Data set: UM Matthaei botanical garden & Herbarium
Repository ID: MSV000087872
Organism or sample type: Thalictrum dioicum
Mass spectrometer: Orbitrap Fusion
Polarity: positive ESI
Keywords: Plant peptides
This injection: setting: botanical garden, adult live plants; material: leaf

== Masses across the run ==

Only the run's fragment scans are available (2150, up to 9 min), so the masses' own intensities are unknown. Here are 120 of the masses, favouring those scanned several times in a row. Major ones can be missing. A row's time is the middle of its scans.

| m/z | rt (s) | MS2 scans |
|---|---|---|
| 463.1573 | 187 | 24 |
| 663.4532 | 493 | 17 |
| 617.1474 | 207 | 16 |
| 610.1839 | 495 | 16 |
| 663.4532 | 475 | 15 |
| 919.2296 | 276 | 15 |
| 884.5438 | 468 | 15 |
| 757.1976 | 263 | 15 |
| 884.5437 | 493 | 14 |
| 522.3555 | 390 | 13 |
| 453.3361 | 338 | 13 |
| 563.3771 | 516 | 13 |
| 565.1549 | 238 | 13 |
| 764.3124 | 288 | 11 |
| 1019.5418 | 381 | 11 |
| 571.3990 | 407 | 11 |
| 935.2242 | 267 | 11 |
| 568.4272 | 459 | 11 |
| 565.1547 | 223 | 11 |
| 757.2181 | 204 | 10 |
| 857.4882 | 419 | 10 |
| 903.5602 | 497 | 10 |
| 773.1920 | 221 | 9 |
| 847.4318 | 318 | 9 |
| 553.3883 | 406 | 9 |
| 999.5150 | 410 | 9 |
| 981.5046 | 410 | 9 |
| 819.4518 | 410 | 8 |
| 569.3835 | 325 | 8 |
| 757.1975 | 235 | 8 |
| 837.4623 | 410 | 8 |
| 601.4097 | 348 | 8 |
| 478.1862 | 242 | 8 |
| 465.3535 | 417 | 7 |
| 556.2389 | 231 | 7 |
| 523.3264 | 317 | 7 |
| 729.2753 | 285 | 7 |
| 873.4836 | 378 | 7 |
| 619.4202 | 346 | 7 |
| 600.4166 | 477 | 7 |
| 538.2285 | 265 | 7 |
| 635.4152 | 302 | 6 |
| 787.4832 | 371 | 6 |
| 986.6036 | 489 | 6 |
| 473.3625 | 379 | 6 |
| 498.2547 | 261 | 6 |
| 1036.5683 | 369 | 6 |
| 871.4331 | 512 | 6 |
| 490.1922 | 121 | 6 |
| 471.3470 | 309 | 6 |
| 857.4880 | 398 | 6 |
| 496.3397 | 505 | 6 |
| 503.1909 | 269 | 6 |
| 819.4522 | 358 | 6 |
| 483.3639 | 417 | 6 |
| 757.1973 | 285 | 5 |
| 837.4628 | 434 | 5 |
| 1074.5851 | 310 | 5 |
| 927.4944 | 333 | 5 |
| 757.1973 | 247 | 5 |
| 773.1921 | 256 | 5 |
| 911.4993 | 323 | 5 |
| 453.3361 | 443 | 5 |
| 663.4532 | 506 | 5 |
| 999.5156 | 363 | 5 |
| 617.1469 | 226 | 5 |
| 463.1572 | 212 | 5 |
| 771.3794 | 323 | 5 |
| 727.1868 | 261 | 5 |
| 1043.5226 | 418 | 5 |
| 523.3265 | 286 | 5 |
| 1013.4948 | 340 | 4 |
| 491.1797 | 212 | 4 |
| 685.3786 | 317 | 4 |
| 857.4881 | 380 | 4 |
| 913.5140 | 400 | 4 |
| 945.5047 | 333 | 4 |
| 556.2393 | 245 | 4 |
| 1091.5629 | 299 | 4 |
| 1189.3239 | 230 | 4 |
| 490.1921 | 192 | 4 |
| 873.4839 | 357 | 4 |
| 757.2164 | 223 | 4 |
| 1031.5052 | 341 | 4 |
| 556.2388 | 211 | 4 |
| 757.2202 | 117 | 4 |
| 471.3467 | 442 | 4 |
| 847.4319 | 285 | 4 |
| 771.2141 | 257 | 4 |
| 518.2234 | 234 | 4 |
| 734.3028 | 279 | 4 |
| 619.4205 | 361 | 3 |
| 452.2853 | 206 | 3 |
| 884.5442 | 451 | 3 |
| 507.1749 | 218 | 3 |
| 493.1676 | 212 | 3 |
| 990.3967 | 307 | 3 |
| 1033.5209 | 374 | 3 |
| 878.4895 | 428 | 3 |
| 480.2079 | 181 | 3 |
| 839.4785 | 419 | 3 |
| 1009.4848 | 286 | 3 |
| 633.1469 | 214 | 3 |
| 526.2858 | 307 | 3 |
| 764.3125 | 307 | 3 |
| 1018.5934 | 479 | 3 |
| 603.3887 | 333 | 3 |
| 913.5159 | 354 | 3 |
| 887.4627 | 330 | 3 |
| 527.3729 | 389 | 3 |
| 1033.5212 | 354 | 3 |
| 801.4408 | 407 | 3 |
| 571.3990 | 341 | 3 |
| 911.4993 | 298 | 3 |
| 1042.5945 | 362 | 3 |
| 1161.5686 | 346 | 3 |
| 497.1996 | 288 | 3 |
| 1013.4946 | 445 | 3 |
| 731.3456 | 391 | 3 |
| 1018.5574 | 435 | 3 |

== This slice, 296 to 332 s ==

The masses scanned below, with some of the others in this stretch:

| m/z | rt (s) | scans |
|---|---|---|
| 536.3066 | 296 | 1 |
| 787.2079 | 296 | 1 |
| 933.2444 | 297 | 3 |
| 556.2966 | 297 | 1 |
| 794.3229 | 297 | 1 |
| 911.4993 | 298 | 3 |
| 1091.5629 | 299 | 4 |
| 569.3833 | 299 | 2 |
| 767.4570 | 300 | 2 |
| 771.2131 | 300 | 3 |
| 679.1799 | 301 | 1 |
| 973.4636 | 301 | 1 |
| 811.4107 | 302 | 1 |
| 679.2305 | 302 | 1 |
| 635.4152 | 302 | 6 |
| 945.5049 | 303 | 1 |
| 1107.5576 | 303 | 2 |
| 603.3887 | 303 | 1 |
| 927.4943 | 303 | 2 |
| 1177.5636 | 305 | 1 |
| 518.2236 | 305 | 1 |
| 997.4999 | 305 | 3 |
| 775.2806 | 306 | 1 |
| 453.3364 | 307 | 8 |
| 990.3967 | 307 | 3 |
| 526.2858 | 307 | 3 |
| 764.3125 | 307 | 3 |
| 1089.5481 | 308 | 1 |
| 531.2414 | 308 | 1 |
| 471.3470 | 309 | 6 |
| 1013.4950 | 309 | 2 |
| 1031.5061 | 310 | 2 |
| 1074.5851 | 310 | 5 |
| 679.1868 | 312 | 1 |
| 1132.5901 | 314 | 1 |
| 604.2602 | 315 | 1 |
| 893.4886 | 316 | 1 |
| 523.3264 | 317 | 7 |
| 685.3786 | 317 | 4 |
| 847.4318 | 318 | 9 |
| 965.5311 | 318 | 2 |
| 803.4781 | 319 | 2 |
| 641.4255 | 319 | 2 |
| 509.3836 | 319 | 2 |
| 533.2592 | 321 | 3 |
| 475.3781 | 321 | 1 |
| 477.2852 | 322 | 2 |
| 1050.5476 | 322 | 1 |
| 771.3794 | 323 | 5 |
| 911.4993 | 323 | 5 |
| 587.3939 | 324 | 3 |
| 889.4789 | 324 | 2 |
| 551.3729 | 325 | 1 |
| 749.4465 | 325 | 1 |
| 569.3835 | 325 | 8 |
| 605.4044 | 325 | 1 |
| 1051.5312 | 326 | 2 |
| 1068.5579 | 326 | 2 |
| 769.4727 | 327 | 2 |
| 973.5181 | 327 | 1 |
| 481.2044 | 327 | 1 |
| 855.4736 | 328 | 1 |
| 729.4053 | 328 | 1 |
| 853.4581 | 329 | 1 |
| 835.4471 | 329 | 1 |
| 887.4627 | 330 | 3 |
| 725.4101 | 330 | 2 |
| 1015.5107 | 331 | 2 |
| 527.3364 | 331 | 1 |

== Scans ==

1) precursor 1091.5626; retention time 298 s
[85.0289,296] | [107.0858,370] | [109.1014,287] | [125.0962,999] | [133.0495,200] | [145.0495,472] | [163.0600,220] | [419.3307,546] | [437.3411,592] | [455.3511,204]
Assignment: Ion formula C53H87O23+; adduct and structure open. Likely class: Prenol lipids.
Peaks: 85.0289 = C4H5O2+; 107.0858 = C8H11+; 109.1014 = C8H13+; 125.0962 = C8H13O+; 133.0495 = C5H9O4+; 163.0600 = C6H11O5+; 419.3307 = C30H43O+; 437.3411 = C30H45O2+; 455.3511 = C30H47O3+

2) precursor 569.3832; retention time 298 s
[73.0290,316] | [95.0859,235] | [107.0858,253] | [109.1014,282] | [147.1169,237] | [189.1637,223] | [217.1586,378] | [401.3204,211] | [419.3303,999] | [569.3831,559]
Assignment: Ion formula C35H53O6+; adduct and structure open.
Peaks: 73.0290 = C3H5O2+; 95.0859 = C7H11+; 107.0858 = C8H11+; 109.1014 = C8H13+; 189.1637 = C14H21+; 217.1586 = C15H21O+; 401.3204 = C30H41+ loss of C5H12O6; 419.3303 = C30H43O+ loss of C5H10O5; 569.3831 = C35H53O6+ (precursor)

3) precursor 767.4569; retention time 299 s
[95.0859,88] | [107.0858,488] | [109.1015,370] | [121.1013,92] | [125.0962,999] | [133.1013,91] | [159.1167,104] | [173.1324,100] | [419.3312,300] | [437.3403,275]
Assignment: Ion formula C41H67O13+; adduct and structure open.
Peaks: 95.0859 = C7H11+; 107.0858 = C8H11+; 109.1015 = C8H13+; 125.0962 = C8H13O+; 419.3312 = C30H43O+; 437.3403 = C30H45O2+

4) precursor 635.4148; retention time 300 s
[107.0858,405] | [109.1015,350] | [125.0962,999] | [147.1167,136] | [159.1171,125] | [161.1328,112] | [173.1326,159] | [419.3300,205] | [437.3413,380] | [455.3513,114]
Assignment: Ion formula C36H59O9+; adduct and structure open.
Peaks: 107.0858 = C8H11+; 109.1015 = C8H13+; 125.0962 = C8H13O+; 437.3413 = C30H45O2+ loss of C6H14O7; 455.3513 = C30H47O3+ loss of C6H12O6

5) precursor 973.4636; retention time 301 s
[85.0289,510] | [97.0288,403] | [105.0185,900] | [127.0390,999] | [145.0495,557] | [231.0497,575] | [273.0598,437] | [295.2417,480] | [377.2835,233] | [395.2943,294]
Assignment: C47H73O21+; most likely C47H72O21 as [M+H]+. No structure assigned. Likely class: Steroids and steroid derivatives.
Peaks: 85.0289 = C4H5O2+; 97.0288 = C5H5O2+; 105.0185 = C3H5O4+; 231.0497 = C9H11O7+; 273.0598 = C11H13O8+; 295.2417 = C22H31+; 377.2835 = C27H37O+; 395.2943 = C27H39O2+

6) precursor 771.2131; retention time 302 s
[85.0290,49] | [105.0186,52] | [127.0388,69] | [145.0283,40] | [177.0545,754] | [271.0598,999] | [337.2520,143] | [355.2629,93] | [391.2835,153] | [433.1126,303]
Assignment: Ion formula C37H39O18+; adduct and structure open.
Peaks: 85.0290 = C4H5O2+; 105.0186 = C3H5O4+; 145.0283 = C9H5O2+; 177.0545 = C10H9O3+; 271.0598 = C15H11O5+; 433.1126 = C21H21O10+

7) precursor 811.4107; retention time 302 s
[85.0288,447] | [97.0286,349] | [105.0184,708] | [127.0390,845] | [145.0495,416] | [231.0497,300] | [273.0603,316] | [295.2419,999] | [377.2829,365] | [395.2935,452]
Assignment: C41H63O16+; most likely C41H62O16 as [M+H]+. No structure assigned.
Peaks: 85.0288 = C4H5O2+; 97.0286 = C5H5O2+; 105.0184 = C3H5O4+; 231.0497 = C9H11O7+; 273.0603 = C11H13O8+; 295.2419 = C22H31+; 377.2829 = C27H37O+; 395.2935 = C27H39O2+

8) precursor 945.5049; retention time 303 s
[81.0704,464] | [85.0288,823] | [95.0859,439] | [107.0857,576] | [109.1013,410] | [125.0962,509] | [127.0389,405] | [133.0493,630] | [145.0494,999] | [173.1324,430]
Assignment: C47H76O19, [M+H]+: CC(=CCCC(C)C1CC(O)C2(C)C3CCC4C(C)(C)C(OC5OC(COC6OCC(O)C(O)C6O)C(O)C(O)C5O)CCC45CC35CC(O)C12C)C(=O)OC1OC(CO)C(O)C(O)C1O or an isomer (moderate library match). (Lipids and lipid-like molecules > Steroids and steroid derivatives).
Peaks: 81.0704 = C6H9+; 85.0288 = C4H5O2+; 95.0859 = C7H11+; 107.0857 = C8H11+; 109.1013 = C8H13+

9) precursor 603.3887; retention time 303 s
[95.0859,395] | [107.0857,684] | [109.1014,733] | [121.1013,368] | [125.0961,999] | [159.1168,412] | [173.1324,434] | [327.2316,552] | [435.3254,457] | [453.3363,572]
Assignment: Ion formula C35H55O8+; adduct and structure open.
Peaks: 95.0859 = C7H11+; 107.0857 = C8H11+; 109.1014 = C8H13+; 125.0961 = C8H13O+; 327.2316 = C22H31O2+; 435.3254 = C30H43O2+ loss of C5H12O6; 453.3363 = C30H45O3+ loss of C5H10O5

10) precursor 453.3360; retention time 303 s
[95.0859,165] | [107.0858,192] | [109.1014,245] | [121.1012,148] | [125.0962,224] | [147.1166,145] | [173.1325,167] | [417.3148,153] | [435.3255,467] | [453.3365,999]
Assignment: Ion formula C30H45O3+; adduct and structure open.
Peaks: 95.0859 = C7H11+; 107.0858 = C8H11+; 109.1014 = C8H13+; 125.0962 = C8H13O+; 417.3148 = C30H41O+ loss of 2 H2O; 435.3255 = C30H43O2+ loss of H2O; 453.3365 = C30H45O3+ (precursor)

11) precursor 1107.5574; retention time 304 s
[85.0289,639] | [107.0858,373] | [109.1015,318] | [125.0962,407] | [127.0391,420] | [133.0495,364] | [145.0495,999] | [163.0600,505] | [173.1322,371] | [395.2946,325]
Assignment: Ion formula C53H87O24+; adduct and structure open.
Peaks: 85.0289 = C4H5O2+; 107.0858 = C8H11+; 109.1015 = C8H13+; 125.0962 = C8H13O+; 133.0495 = C5H9O4+; 163.0600 = C6H11O5+; 395.2946 = C27H39O2+

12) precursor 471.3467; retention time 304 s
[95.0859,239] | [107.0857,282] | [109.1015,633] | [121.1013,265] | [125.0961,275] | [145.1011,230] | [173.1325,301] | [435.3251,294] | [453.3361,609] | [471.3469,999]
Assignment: Ion formula C30H47O4+; adduct and structure open.
Peaks: 95.0859 = C7H11+; 107.0857 = C8H11+; 109.1015 = C8H13+; 125.0961 = C8H13O+; 435.3251 = C30H43O2+ loss of 2 H2O; 453.3361 = C30H45O3+ loss of H2O; 471.3469 = C30H47O4+ (precursor)

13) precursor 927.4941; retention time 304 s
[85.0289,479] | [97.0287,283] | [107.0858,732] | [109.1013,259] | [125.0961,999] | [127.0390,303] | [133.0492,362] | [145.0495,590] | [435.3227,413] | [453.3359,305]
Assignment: Appears at about the same time as scan 8, and the two masses fit one molecule, C47H76O19, as [M+H]+ there and [M+H-H2O]+ here. That would make the ion C47H75O18+.
Peaks: 85.0289 = C4H5O2+; 97.0287 = C5H5O2+; 107.0858 = C8H11+; 109.1013 = C8H13+; 125.0961 = C8H13O+; 133.0492 = C5H9O4+; 453.3359 = C30H45O3+

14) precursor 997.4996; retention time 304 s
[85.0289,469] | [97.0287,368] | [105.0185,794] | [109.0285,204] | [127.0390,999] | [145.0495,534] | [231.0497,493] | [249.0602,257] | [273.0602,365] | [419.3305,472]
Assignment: C50H77O20+; most likely C50H76O20 as [M+H]+. No structure assigned.
Peaks: 85.0289 = C4H5O2+; 97.0287 = C5H5O2+; 105.0185 = C3H5O4+; 109.0285 = C6H5O2+; 231.0497 = C9H11O7+; 249.0602 = C9H13O8+; 273.0602 = C11H13O8+; 419.3305 = C30H43O+

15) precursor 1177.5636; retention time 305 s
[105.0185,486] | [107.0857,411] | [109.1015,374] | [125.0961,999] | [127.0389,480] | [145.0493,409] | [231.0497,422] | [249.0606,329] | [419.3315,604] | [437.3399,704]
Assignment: C56H89O26+; most likely C56H88O26 as [M+H]+. No structure assigned. Likely class: Prenol lipids.
Peaks: 105.0185 = C3H5O4+; 107.0857 = C8H11+; 109.1015 = C8H13+; 125.0961 = C8H13O+; 231.0497 = C9H11O7+; 249.0606 = C9H13O8+; 419.3315 = C30H43O+; 437.3399 = C30H45O2+

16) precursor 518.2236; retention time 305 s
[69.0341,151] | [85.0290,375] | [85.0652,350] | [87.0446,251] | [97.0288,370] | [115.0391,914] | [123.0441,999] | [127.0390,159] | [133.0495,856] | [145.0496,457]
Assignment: C23H36NO12+; most likely C23H32O12 as [M+NH4]+. No structure assigned.
Peaks: 69.0341 = C4H5O+; 85.0290 = C4H5O2+; 85.0652 = C5H9O+; 87.0446 = C4H7O2+; 97.0288 = C5H5O2+; 115.0391 = C5H7O3+; 123.0441 = C7H7O2+; 133.0495 = C5H9O4+

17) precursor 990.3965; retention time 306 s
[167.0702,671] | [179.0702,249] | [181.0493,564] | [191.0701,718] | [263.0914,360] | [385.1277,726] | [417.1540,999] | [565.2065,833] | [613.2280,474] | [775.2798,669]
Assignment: C48H64NO21+; most likely C48H60O21 as [M+NH4]+. No structure assigned. Likely class: Lignan glycosides.
Peaks: 167.0702 = C9H11O3+; 179.0702 = C10H11O3+; 181.0493 = C9H9O4+; 191.0701 = C11H11O3+; 263.0914 = C14H15O5+; 385.1277 = C21H21O7+; 417.1540 = C22H25O8+; 565.2065 = C31H33O10+; 613.2280 = C32H37O12+; 775.2798 = C38H47O17+

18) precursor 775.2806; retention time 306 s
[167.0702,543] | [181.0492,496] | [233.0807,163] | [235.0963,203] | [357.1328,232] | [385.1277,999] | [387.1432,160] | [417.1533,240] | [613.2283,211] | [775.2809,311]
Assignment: Ion formula C38H47O17+; adduct and structure open. Likely class: Lignan glycosides.
Peaks: 167.0702 = C9H11O3+; 181.0492 = C9H9O4+; 233.0807 = C13H13O4+; 235.0963 = C13H15O4+; 357.1328 = C20H21O6+; 385.1277 = C21H21O7+; 387.1432 = C21H23O7+; 417.1533 = C22H25O8+; 613.2283 = C32H37O12+ loss of C6H10O5; 775.2809 = C38H47O17+ (precursor)

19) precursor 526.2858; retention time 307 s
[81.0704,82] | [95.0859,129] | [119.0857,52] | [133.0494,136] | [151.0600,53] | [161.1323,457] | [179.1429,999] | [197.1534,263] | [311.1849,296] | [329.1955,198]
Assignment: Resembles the [M+NH4]+ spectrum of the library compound (CC(C=CC1(O)C(C)CC(=O)CC1(C)C)OC1OC(COC2OCC(O)C(O)C2O)C(O)C(O)C1O, m/z 538.2858); the precursor differs by -C. Formula C23H40O12, [M+NH4]+. The formula is firmer than the structure.
Peaks: 81.0704 = C6H9+; 95.0859 = C7H11+; 133.0494 = C5H9O4+; 179.1429 = C12H19O+; 197.1534 = C12H21O2+; 329.1955 = C17H29O6+ loss of C6H15NO6

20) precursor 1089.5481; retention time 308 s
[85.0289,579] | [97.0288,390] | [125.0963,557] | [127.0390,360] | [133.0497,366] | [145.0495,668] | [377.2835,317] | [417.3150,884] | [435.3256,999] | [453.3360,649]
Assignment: Ion formula C53H85O23+; adduct and structure open.
Peaks: 85.0289 = C4H5O2+; 97.0288 = C5H5O2+; 125.0963 = C8H13O+; 133.0497 = C5H9O4+; 377.2835 = C27H37O+; 417.3150 = C30H41O+; 435.3256 = C30H43O2+; 453.3360 = C30H45O3+

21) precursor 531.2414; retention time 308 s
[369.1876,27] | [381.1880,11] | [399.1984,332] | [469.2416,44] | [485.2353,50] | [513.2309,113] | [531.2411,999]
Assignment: Elutes with scan 19, and the two masses fit one molecule, C23H40O12, as [M+NH4]+ there and [M+Na]+ here. So this ion is probably C23H40NaO12+.
Peaks: 369.1876 = C17H30NaO7+ loss of C6H10O5; 399.1984 = C18H32NaO8+ loss of C5H8O4; 469.2416 = C22H38NaO9+ loss of CH2O3; 485.2353 = C22H38NaO10+ loss of CH2O2; 513.2309 = C23H38NaO11+ loss of H2O; 531.2411 = C23H40NaO12+ (precursor)

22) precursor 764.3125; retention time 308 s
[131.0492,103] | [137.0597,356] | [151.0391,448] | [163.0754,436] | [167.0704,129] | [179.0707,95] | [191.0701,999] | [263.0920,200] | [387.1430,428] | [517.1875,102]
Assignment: [M+NH4]+ of C37H46O16; a weak lead is COc1cc(C2OC(c3cc(OC)c(OC(CO)C(O)c4ccc(OC5OC(CO)C(O)C(O)C5O)c(OC)c4)c(OC)c3)C3COCC23)ccc1O or something close to it. Likely class: Lignan glycosides.
Peaks: 131.0492 = C9H7O+; 137.0597 = C8H9O2+; 151.0391 = C8H7O3+; 163.0754 = C10H11O2+; 167.0704 = C9H11O3+; 179.0707 = C10H11O3+; 191.0701 = C11H11O3+; 263.0920 = C14H15O5+; 387.1430 = C21H23O7+

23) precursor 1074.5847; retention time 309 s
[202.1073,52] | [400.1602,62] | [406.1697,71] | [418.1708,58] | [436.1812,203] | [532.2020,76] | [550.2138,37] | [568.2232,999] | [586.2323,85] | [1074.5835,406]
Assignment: Best ion formula, uncertain: C53H88NO21+. This ion alone may not settle the call. Much of the strong signal is not assigned to this ion.

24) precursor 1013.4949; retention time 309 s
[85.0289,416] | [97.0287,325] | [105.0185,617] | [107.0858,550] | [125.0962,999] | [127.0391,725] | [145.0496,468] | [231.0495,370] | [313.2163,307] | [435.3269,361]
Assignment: Ion formula C50H77O21+; adduct and structure open.
Peaks: 85.0289 = C4H5O2+; 97.0287 = C5H5O2+; 105.0185 = C3H5O4+; 107.0858 = C8H11+; 125.0962 = C8H13O+; 231.0495 = C9H11O7+; 313.2163 = C21H29O2+; 435.3269 = C30H43O2+

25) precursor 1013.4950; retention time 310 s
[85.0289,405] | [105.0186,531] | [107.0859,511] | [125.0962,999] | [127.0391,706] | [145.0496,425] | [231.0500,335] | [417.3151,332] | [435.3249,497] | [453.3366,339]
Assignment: C50H77O21+; most likely C50H76O21 as [M+H]+. No structure assigned.
Peaks: 85.0289 = C4H5O2+; 105.0186 = C3H5O4+; 107.0859 = C8H11+; 125.0962 = C8H13O+; 231.0500 = C9H11O7+; 417.3151 = C30H41O+; 435.3249 = C30H43O2+; 453.3366 = C30H45O3+

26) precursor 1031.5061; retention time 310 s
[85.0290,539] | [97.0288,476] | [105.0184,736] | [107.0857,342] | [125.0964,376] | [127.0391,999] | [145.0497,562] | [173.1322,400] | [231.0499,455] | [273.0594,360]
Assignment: Ion formula C50H79O22+; adduct and structure open.
Peaks: 85.0290 = C4H5O2+; 97.0288 = C5H5O2+; 105.0184 = C3H5O4+; 107.0857 = C8H11+; 125.0964 = C8H13O+; 231.0499 = C9H11O7+

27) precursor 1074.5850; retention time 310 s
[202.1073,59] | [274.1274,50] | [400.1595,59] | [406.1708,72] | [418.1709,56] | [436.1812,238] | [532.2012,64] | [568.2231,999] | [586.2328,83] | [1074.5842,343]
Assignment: Best ion formula, uncertain: C53H88NO21+. This ion alone may not settle the call. Much of the strong signal is not assigned to this ion.

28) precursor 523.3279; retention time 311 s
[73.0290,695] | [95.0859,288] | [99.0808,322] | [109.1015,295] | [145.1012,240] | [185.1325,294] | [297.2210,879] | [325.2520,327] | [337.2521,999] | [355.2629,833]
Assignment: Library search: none. Candidate ion formulas, none certain: C30H43N4O4+ 0.19. Fragments with one fitting formula: 109.1015 C8H13+, 99.0808 C6H11O+, 95.0859 C7H11+, 73.0290 C3H5O2+.

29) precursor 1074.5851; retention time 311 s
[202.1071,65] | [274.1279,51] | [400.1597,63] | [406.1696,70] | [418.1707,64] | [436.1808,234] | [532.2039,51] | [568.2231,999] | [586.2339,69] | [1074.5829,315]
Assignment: Best ion formula, uncertain: C53H88NO21+. This ion alone may not settle the call. Much of the strong signal is not assigned to this ion.

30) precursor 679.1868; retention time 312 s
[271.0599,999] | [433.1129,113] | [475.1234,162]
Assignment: C31H35O17+; most likely C31H34O17 as [M+H]+. No structure assigned.
Peaks: 271.0599 = C15H11O5+; 433.1129 = C21H21O10+; 475.1234 = C23H23O11+
Ranked candidates for C31H34O17 [M+H]+: Apigenin 7-(4'',6''-diacetylalloside)-4'-alloside, CC(=O)OCC1OC(Oc2cc(O)c3c(=O)cc(-c4ccc(OC5OC(CO)C(O)C(O)C5O)cc4)oc3c2)C(O)C(O)C1OC(C)=O (0.37); CC(=O)OCC1OC(Oc2cc(OC3OC(COC(C)=O)C(O)C(O)C3O)c3c(=O)c(-c4ccc(O)cc4)coc3c2)C(O)C(O)C1O (0.16); something else (0.47)

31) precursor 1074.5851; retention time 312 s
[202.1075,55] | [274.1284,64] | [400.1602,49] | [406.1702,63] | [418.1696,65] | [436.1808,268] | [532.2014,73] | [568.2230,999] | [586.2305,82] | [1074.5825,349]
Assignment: Best ion formula, uncertain: C53H88NO21+. This ion alone may not settle the call. Much of the strong signal is not assigned to this ion.

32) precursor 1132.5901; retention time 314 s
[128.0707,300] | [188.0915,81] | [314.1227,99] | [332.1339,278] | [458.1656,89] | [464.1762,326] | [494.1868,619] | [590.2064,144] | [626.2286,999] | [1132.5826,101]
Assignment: Best ion formula, uncertain: C55H90NO23+.
Peaks: 188.0915 = C8H14NO4+; 314.1227 = C14H20NO7+; 332.1339 = C14H22NO8+; 458.1656 = C20H28NO11+; 464.1762 = C19H30NO12+; 494.1868 = C20H32NO13+; 626.2286 = C25H40NO17+; 1132.5826 = C55H90NO23+ (precursor)

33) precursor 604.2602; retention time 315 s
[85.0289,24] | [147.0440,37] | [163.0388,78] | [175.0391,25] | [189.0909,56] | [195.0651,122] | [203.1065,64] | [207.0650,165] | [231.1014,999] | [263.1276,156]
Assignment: C27H42NO14+; most likely C27H38O14 as [M+NH4]+. No structure assigned. Likely class: Organooxygen compounds.
Peaks: 163.0388 = C9H7O3+; 189.0909 = C12H13O2+; 195.0651 = C10H11O4+; 203.1065 = C13H15O2+; 207.0650 = C11H11O4+; 231.1014 = C14H15O3+; 263.1276 = C15H19O4+

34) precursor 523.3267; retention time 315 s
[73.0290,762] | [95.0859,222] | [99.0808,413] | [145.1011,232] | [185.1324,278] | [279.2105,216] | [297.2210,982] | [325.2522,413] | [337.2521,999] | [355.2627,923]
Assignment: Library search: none. No confident formula. Fragments with one fitting formula: 99.0808 C6H11O+, 95.0859 C7H11+, 73.0290 C3H5O2+.

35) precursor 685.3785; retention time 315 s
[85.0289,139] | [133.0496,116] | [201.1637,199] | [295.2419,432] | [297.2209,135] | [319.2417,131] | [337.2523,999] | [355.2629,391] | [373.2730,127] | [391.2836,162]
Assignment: C35H57O13+; most likely C35H56O13 as [M+H]+. No structure assigned.
Peaks: 85.0289 = C4H5O2+; 133.0496 = C5H9O4+; 295.2419 = C22H31+; 297.2209 = C21H29O+; 319.2417 = C24H31+; 337.2523 = C24H33O+; 355.2629 = C24H35O2+; 373.2730 = C24H37O3+; 391.2836 = C24H39O4+

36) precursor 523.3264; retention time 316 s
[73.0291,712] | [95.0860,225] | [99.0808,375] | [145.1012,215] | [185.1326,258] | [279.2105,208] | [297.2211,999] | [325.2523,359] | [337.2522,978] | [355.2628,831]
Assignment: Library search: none. No confident formula. Fragments with one fitting formula: 99.0808 C6H11O+, 95.0860 C7H11+, 73.0291 C3H5O2+.

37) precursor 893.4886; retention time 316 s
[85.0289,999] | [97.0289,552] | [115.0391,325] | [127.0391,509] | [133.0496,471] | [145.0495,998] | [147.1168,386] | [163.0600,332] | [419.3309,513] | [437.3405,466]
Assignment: Best ion formula, uncertain: C47H73O16+.
Peaks: 85.0289 = C4H5O2+; 97.0289 = C5H5O2+; 115.0391 = C5H7O3+; 133.0496 = C5H9O4+; 163.0600 = C6H11O5+; 419.3309 = C30H43O+; 437.3405 = C30H45O2+

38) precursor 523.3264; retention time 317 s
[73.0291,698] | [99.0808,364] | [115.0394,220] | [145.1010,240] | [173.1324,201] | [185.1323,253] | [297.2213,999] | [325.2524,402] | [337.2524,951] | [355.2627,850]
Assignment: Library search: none. No confident formula. Fragments with one fitting formula: 115.0394 C5H7O3+, 99.0808 C6H11O+, 73.0291 C3H5O2+.

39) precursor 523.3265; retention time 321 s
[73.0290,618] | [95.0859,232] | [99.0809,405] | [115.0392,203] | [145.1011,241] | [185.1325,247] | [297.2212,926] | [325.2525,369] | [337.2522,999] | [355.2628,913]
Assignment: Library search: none. No confident formula. Fragments with one fitting formula: 115.0392 C5H7O3+, 99.0809 C6H11O+, 95.0859 C7H11+, 73.0290 C3H5O2+.

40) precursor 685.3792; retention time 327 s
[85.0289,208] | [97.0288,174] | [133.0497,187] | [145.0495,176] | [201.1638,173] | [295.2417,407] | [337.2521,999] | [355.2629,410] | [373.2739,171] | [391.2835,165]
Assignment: C35H57O13+; most likely C35H56O13 as [M+H]+. No structure assigned. Likely class: Steroids and steroid derivatives.
Peaks: 85.0289 = C4H5O2+; 97.0288 = C5H5O2+; 133.0497 = C5H9O4+; 295.2417 = C22H31+; 337.2521 = C24H33O+; 355.2629 = C24H35O2+; 373.2739 = C24H37O3+; 391.2835 = C24H39O4+

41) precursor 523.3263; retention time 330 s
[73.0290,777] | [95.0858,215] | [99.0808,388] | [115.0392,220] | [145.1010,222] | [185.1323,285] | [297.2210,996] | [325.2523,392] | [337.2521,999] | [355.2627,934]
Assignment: Best ion formula, uncertain: C29H47O8+. A better scan would help confirm this.
Peaks: 73.0290 = C3H5O2+; 95.0858 = C7H11+; 99.0808 = C6H11O+; 115.0392 = C5H7O3+; 185.1323 = C14H17+; 297.2210 = C21H29O+; 325.2523 = C23H33O+ loss of C6H14O7; 355.2627 = C24H35O2+ loss of C5H12O6

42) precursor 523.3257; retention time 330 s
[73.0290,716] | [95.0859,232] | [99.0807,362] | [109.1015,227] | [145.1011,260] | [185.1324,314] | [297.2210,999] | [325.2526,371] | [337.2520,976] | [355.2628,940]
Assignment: Best ion formula, uncertain: C29H47O8+. A better scan would help confirm this.
Peaks: 73.0290 = C3H5O2+; 95.0859 = C7H11+; 99.0807 = C6H11O+; 109.1015 = C8H13+; 185.1324 = C14H17+; 297.2210 = C21H29O+; 325.2526 = C23H33O+ loss of C6H14O7; 355.2628 = C24H35O2+ loss of C5H12O6

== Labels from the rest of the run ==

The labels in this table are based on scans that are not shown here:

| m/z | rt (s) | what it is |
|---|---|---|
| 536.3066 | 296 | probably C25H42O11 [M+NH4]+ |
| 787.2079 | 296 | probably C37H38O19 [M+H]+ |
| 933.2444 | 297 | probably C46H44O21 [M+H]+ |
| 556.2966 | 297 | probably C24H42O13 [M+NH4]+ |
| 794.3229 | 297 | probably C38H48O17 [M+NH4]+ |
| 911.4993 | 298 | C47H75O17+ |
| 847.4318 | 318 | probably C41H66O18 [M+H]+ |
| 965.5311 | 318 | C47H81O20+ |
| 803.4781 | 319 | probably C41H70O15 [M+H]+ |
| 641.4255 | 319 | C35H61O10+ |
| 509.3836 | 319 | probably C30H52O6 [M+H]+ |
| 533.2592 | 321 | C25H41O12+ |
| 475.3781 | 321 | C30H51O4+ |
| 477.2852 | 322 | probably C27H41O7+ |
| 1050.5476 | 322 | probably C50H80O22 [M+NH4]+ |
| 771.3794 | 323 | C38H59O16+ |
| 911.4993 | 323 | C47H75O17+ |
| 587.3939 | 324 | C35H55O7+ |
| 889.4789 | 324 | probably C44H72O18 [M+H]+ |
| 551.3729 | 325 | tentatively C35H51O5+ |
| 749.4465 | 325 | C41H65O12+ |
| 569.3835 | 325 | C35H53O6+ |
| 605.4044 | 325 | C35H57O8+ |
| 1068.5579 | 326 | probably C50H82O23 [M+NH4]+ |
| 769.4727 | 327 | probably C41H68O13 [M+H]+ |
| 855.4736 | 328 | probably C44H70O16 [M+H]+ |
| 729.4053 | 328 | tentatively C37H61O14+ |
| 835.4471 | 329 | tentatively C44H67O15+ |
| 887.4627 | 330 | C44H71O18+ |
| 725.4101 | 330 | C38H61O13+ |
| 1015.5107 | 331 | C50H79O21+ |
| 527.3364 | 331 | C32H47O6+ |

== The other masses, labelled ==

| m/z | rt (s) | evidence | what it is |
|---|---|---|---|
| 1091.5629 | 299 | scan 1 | C53H87O23+ |
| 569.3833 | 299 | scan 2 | C35H53O6+ |
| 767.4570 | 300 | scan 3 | C41H67O13+ |
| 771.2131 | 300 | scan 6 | C37H39O18+ |
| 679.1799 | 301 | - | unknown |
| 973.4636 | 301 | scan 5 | probably C47H72O21 [M+H]+ |
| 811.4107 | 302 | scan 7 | probably C41H62O16 [M+H]+ |
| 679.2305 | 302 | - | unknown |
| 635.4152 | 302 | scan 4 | C36H59O9+ |
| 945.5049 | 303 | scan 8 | tentatively CC(=CCCC(C)C1CC(O)C2(C)C3CCC4C(C)(C)C(OC5OC(COC6OCC(O)C(O)C6O)C(O)C(O)C5O)CCC45CC35CC(O)C12C)C(=O)OC1OC(CO)C(O)C(O)C1O or an isomer, C47H76O19 [M+H]+ |
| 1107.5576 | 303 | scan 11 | C53H87O24+ |
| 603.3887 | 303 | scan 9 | C35H55O8+ |
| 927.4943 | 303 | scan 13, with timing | probably [M+H-H2O]+ of the molecule that gives 945.5049 (C47H76O19) |
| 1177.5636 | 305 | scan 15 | probably C56H88O26 [M+H]+ |
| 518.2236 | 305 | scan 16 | probably C23H32O12 [M+NH4]+ |
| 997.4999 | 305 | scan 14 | probably C50H76O20 [M+H]+ |
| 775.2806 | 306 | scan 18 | C38H47O17+ |
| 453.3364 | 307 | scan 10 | C30H45O3+ |
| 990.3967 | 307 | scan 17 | probably C48H60O21 [M+NH4]+ |
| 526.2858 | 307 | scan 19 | probably C23H40O12 [M+NH4]+ |
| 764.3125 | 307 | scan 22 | tentatively COc1cc(C2OC(c3cc(OC)c(OC(CO)C(O)c4ccc(OC5OC(CO)C(O)C(O)C5O)c(OC)c4)c(OC)c3)C3COCC23)ccc1O or an isomer, C37H46O16 [M+NH4]+ |
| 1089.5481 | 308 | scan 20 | C53H85O23+ |
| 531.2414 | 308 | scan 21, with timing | probably [M+Na]+ of the molecule that gives 526.2858 (C23H40O12) |
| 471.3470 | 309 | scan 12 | C30H47O4+ |
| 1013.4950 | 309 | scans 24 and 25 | probably C50H76O21 [M+H]+ |
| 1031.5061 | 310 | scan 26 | C50H79O22+ |
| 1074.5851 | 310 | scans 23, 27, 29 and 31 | tentatively C53H88NO21+ (the spectrum may be mixed) |
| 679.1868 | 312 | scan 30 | probably C31H34O17 [M+H]+ |
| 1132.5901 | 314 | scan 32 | tentatively C55H90NO23+ |
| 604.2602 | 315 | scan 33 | probably C27H38O14 [M+NH4]+ |
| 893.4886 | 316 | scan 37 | tentatively C47H73O16+ |
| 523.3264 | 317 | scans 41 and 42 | tentatively C29H47O8+ |
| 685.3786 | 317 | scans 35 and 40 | probably C35H56O13 [M+H]+ |
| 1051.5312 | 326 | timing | probably [M+H]+ of the molecule that gives 1068.5579 (C50H82O23) |
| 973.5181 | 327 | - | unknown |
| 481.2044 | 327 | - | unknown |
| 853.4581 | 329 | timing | probably [M+H-2H2O]+ of the molecule that gives 889.4789 (C44H72O18) |

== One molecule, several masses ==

- At 303 s, 2 masses probably come from one molecule, tentatively CC(=CCCC(C)C1CC(O)C2(C)C3CCC4C(C)(C)C(OC5OC(COC6OCC(O)C(O)C6O)C(O)C(O)C5O)CCC45CC35CC(O)C12C)C(=O)OC1OC(CO)C(O)C(O)C1O or an isomer (C47H76O19): 945.5049 [M+H]+ and 927.4943 [M+H-H2O]+.
- At 307 s, 2 masses probably come from one molecule, C23H40O12: 526.2858 [M+NH4]+ and 531.2414 [M+Na]+.
- At 324 s, 2 masses probably come from one molecule, C44H72O18: 889.4789 [M+H]+ and 853.4581 [M+H-2H2O]+.
- At 326 s, 2 masses probably come from one molecule, C50H82O23: 1068.5579 [M+NH4]+ and 1051.5312 [M+H]+.